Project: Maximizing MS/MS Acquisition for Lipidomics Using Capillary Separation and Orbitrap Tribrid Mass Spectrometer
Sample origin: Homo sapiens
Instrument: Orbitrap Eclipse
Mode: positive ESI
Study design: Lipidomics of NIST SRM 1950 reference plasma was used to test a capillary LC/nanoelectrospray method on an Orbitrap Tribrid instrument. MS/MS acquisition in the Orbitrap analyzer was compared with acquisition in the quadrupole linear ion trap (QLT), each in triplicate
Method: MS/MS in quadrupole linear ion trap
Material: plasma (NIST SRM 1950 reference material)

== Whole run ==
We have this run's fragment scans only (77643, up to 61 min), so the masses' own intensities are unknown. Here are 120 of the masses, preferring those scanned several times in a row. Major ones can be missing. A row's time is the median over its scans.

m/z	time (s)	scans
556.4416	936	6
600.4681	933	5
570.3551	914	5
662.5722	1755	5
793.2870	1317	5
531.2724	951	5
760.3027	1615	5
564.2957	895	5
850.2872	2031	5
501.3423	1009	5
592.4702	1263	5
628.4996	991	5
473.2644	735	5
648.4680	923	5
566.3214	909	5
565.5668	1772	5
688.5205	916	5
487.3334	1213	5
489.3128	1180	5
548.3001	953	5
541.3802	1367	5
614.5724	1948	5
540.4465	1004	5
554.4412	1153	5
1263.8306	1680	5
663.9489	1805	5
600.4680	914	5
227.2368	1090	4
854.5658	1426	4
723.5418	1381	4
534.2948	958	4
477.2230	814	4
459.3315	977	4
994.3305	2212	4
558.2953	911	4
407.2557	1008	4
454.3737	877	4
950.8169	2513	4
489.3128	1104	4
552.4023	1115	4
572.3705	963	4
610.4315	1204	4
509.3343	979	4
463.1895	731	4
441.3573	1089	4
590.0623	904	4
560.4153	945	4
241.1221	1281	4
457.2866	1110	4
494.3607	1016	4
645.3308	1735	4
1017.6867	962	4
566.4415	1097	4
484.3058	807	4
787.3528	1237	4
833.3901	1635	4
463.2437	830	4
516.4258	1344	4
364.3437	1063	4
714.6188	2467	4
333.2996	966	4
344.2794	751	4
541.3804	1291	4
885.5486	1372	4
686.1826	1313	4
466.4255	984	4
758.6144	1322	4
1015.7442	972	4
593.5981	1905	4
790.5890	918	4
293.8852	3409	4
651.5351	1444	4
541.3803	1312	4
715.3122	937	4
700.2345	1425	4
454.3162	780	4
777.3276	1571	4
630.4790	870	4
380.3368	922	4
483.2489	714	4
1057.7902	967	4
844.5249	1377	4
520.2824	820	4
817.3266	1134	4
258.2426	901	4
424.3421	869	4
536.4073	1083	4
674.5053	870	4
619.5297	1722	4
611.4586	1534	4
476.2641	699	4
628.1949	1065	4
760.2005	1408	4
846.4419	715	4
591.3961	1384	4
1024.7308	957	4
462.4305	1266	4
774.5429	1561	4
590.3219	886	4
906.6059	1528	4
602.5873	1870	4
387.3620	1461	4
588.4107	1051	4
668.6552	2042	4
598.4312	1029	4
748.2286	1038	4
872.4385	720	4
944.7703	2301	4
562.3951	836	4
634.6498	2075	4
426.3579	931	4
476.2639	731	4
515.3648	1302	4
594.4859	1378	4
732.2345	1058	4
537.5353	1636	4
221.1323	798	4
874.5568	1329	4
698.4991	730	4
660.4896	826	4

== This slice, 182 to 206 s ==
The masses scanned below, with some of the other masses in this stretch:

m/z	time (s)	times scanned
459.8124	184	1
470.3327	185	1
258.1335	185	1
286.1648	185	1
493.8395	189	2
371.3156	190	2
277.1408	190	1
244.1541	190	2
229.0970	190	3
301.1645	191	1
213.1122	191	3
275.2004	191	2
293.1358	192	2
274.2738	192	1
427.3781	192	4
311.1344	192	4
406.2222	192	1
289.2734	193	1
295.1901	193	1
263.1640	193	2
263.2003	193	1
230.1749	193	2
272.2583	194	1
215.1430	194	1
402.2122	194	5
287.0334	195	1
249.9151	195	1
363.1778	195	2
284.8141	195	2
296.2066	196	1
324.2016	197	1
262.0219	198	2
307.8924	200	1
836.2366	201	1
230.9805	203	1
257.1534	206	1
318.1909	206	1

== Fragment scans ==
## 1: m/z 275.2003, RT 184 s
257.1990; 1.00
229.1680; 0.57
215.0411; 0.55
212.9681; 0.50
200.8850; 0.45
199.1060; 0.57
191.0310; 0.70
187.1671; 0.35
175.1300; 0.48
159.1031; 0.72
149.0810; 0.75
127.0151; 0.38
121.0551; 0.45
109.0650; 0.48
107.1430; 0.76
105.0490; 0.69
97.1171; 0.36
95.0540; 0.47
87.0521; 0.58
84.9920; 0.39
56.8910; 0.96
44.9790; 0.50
Tentative composition C18H27O2+. Much of the strong signal is not assigned to this ion.

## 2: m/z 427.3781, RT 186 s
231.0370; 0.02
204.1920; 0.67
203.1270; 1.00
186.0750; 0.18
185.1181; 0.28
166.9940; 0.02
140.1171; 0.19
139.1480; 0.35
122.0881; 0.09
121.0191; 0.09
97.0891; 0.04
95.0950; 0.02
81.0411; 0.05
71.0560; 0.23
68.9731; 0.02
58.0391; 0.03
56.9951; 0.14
Likely formula C26H50O4 ([M+H]+, ion C26H51O4+).

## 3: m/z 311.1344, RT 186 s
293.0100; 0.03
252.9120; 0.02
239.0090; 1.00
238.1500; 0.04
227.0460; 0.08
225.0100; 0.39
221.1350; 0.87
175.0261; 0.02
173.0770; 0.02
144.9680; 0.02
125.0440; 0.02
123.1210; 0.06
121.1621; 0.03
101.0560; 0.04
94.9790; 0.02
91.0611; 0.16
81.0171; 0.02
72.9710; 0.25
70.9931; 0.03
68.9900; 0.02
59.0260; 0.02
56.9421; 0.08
Reads as siloxane background ion. A better scan would help confirm this. Estimated probability 0.93.

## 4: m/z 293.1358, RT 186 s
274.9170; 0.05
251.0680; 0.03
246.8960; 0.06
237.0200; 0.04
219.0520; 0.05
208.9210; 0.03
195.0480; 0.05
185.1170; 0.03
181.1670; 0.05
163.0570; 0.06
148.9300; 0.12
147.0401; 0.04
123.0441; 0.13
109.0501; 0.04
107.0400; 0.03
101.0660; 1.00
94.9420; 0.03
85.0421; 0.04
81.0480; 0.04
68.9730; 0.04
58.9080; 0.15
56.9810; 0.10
Tentative composition C14H22NaO5+. This ion alone may not settle the call. Much of the strong signal is not assigned to this ion.

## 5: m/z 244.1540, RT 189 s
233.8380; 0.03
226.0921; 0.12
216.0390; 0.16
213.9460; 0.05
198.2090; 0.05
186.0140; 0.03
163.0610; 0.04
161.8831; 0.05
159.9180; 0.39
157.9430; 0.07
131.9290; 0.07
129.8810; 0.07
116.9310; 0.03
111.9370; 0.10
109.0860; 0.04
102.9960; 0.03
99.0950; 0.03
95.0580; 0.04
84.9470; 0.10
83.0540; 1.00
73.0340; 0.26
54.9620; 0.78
Composition C12H22NO4+; not identified further. A better scan would help confirm this. Much of the strong signal is not assigned to this ion.

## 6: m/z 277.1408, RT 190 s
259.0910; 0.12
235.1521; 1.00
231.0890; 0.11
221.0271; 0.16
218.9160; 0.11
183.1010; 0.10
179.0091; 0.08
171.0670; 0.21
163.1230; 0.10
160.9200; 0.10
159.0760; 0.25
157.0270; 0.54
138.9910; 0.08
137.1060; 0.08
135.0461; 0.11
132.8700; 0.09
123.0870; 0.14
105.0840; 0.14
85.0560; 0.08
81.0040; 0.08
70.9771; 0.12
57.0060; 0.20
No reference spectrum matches. Formula: undetermined.

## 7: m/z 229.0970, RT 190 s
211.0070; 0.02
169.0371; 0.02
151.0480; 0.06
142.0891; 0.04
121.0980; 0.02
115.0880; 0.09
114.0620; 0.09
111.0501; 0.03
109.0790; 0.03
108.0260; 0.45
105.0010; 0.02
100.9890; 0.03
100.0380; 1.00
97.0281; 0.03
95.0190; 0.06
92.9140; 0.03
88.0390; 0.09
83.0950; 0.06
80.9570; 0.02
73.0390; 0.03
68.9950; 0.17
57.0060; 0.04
Likely formula C13H12N2O2 ([M+H]+, ion C13H13N2O2+). A better scan would help confirm this. Estimated probability 0.72.
Peak assignments:
- 100.0380 C4H6NO2+
- 88.0390 C3H6NO2+

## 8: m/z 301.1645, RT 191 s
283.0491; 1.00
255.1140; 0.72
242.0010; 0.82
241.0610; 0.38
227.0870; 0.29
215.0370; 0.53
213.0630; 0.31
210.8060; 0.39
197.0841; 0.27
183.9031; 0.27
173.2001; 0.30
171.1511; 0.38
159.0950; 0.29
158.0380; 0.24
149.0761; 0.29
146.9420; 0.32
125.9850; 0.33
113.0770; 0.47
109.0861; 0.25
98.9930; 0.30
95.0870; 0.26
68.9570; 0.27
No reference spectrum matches. Formula: undetermined.

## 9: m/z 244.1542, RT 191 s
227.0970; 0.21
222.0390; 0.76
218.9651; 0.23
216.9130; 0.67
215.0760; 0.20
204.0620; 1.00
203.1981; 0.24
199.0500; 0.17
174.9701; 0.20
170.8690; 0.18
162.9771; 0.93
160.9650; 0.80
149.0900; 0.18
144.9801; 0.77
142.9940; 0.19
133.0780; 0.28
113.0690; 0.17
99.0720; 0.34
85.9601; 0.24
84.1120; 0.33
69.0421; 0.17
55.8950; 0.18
Tentative composition C12H22NO4+. Much of the strong signal is not assigned to this ion.

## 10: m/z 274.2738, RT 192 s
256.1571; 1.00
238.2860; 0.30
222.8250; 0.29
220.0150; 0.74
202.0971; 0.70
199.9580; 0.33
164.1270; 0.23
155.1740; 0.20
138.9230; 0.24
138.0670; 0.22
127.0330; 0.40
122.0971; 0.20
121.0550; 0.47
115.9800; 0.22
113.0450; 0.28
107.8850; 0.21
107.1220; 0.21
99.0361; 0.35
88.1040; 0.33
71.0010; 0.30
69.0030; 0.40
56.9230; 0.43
Tentative composition C16H36NO2+.

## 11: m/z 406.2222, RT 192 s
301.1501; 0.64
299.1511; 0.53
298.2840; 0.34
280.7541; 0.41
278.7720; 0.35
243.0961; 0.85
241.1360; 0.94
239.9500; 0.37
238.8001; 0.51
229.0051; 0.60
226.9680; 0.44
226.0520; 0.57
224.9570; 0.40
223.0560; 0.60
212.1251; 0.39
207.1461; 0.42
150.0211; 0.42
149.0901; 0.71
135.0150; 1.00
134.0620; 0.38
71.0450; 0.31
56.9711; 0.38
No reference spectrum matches. Formula: undetermined.

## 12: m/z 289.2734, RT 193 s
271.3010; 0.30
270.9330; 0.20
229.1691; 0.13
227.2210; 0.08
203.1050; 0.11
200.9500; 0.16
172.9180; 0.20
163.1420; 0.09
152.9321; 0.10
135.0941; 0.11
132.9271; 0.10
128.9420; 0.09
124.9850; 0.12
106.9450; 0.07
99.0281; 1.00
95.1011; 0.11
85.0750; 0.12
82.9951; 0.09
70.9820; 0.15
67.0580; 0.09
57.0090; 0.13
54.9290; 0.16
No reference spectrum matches. Formula: undetermined.

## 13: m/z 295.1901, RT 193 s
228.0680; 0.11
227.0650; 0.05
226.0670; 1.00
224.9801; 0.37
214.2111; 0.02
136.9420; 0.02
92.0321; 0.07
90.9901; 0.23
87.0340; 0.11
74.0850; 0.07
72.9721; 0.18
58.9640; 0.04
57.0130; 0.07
Reads as siloxane background ion. A better scan would help confirm this. Estimated probability 0.93.

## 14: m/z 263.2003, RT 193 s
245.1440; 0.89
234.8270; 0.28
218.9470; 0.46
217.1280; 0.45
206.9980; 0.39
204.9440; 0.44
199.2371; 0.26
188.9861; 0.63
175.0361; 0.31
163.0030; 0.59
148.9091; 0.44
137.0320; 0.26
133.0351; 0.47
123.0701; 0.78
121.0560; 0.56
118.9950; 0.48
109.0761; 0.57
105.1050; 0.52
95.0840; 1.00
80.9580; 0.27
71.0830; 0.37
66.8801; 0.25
Tentative composition C17H27O2+. Much of the strong signal is not assigned to this ion.

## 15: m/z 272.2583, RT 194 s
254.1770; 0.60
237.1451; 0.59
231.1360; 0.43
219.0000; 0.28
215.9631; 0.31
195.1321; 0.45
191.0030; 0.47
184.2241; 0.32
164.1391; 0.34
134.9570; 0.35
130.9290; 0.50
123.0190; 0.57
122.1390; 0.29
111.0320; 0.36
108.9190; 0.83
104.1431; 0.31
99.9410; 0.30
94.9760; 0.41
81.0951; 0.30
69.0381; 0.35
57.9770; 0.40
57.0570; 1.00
Composition C16H34NO2+; not identified further. Much of the strong signal is not assigned to this ion.

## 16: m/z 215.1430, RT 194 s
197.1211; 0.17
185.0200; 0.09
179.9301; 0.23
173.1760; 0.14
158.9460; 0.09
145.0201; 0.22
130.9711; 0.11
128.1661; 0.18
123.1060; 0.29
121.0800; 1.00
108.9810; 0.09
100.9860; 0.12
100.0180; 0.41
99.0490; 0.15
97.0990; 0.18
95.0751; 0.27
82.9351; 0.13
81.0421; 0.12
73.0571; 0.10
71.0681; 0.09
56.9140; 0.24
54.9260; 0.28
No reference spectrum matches. Formula: undetermined.

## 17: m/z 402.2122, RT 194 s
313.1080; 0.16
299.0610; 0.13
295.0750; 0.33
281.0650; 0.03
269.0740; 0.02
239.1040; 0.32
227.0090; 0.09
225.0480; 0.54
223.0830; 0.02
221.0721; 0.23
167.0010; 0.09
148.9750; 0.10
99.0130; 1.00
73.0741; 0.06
Reads as siloxane background ion. A better scan would help confirm this. Estimated probability 0.93.

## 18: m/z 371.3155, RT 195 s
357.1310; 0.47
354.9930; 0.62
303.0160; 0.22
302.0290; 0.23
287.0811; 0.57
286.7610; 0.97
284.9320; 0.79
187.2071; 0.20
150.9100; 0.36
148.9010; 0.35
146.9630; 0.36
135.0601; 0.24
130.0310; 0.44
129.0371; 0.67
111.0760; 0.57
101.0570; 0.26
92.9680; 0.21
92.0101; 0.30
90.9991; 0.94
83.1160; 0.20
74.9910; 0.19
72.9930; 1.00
Tentative composition C22H43O4+. A better scan would help confirm this. Much of the strong signal is not assigned to this ion.

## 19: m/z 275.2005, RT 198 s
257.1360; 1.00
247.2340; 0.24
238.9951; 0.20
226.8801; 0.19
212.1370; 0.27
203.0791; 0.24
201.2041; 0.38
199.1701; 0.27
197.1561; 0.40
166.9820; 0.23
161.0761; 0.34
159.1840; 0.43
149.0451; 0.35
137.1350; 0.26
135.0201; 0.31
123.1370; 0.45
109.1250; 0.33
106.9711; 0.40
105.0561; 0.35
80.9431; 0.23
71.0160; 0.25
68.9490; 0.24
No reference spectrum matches. Formula: undetermined.

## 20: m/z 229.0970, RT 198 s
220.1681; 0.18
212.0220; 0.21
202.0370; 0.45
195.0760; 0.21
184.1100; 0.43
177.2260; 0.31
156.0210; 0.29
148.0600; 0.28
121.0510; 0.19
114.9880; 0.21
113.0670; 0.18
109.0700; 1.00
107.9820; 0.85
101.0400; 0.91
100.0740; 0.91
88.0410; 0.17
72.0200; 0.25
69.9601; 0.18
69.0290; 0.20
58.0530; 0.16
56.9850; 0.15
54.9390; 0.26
Tentative composition C13H13N2O2+. A better scan would help confirm this. Much of the strong signal is not assigned to this ion.

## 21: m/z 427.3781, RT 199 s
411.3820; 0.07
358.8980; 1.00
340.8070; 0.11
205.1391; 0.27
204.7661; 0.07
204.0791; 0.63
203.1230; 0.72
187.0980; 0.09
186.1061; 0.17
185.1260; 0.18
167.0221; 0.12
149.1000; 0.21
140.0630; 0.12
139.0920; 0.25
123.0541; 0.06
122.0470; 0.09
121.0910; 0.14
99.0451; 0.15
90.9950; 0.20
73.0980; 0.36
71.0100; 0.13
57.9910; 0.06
Tentative composition C26H51O4+. A better scan would help confirm this. Much of the strong signal is not assigned to this ion.

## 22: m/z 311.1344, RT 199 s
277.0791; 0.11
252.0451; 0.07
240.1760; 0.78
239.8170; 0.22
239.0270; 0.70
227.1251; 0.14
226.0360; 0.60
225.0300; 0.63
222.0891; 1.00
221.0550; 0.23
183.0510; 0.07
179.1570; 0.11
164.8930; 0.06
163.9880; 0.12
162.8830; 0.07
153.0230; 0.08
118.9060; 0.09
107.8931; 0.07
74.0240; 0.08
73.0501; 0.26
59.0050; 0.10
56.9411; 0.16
Reads as siloxane background ion. A better scan would help confirm this. Estimated probability 0.93.

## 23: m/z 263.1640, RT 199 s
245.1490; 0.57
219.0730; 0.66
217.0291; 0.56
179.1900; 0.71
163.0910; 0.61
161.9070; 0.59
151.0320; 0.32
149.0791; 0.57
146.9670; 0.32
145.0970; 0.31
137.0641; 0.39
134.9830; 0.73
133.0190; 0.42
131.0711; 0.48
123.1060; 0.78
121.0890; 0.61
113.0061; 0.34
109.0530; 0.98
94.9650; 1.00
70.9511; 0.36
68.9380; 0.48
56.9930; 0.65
Tentative composition C16H23O3+. Much of the strong signal is not assigned to this ion.

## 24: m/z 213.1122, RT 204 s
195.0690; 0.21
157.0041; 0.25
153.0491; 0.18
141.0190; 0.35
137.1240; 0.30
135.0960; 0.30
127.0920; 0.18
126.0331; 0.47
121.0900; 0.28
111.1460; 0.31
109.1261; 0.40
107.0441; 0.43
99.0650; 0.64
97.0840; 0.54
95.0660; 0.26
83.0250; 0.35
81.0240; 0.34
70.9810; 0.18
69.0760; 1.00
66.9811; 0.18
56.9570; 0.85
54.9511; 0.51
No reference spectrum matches. Formula: undetermined.

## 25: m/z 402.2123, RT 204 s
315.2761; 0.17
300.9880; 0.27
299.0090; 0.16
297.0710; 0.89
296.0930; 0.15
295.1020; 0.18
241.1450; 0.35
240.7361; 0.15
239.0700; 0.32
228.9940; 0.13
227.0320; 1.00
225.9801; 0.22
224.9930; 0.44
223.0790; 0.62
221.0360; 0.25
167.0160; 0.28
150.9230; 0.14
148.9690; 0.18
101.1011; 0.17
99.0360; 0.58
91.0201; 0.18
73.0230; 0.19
Tentative composition C19H32NO8+. A better scan would help confirm this. Much of the strong signal is not assigned to this ion.

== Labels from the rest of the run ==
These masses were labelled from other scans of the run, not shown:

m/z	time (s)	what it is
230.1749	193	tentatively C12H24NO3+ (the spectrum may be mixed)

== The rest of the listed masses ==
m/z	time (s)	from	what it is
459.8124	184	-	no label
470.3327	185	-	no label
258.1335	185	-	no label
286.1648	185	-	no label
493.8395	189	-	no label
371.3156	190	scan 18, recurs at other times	tentatively C22H43O4+ (the spectrum may be mixed) (perhaps background, or a peak's tail)
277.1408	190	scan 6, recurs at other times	no label (perhaps background, or a peak's tail)
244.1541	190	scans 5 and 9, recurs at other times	probably C12H22NO4+ (the spectrum may be mixed) (perhaps background, or a peak's tail)
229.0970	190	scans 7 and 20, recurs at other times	probably C13H12N2O2 [M+H]+ (perhaps background, or a peak's tail)
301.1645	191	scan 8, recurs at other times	no label (perhaps background, or a peak's tail)
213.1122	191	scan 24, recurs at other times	no label (perhaps background, or a peak's tail)
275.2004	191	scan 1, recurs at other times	tentatively C18H27O2+ (the spectrum may be mixed) (perhaps background, or a peak's tail)
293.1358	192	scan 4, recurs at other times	tentatively C14H22NaO5+ (the spectrum may be mixed) (perhaps background, or a peak's tail)
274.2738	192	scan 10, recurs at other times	tentatively C16H36NO2+ (perhaps background, or a peak's tail)
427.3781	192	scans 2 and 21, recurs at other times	probably C26H50O4 [M+H]+ (perhaps background, or a peak's tail)
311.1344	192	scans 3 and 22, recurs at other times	probably a siloxane background ion (perhaps background, or a peak's tail)
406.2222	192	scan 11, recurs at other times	no label (perhaps background, or a peak's tail)
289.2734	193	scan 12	no label
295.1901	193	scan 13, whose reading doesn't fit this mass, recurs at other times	no label (perhaps background, or a peak's tail)
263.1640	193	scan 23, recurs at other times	tentatively C16H23O3+ (the spectrum may be mixed) (perhaps background, or a peak's tail)
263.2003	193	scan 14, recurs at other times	tentatively C17H27O2+ (the spectrum may be mixed) (perhaps background, or a peak's tail)
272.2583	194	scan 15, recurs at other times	probably C16H34NO2+ (the spectrum may be mixed) (perhaps background, or a peak's tail)
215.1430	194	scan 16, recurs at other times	no label (perhaps background, or a peak's tail)
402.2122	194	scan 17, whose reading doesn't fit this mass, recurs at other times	no label (perhaps background, or a peak's tail)
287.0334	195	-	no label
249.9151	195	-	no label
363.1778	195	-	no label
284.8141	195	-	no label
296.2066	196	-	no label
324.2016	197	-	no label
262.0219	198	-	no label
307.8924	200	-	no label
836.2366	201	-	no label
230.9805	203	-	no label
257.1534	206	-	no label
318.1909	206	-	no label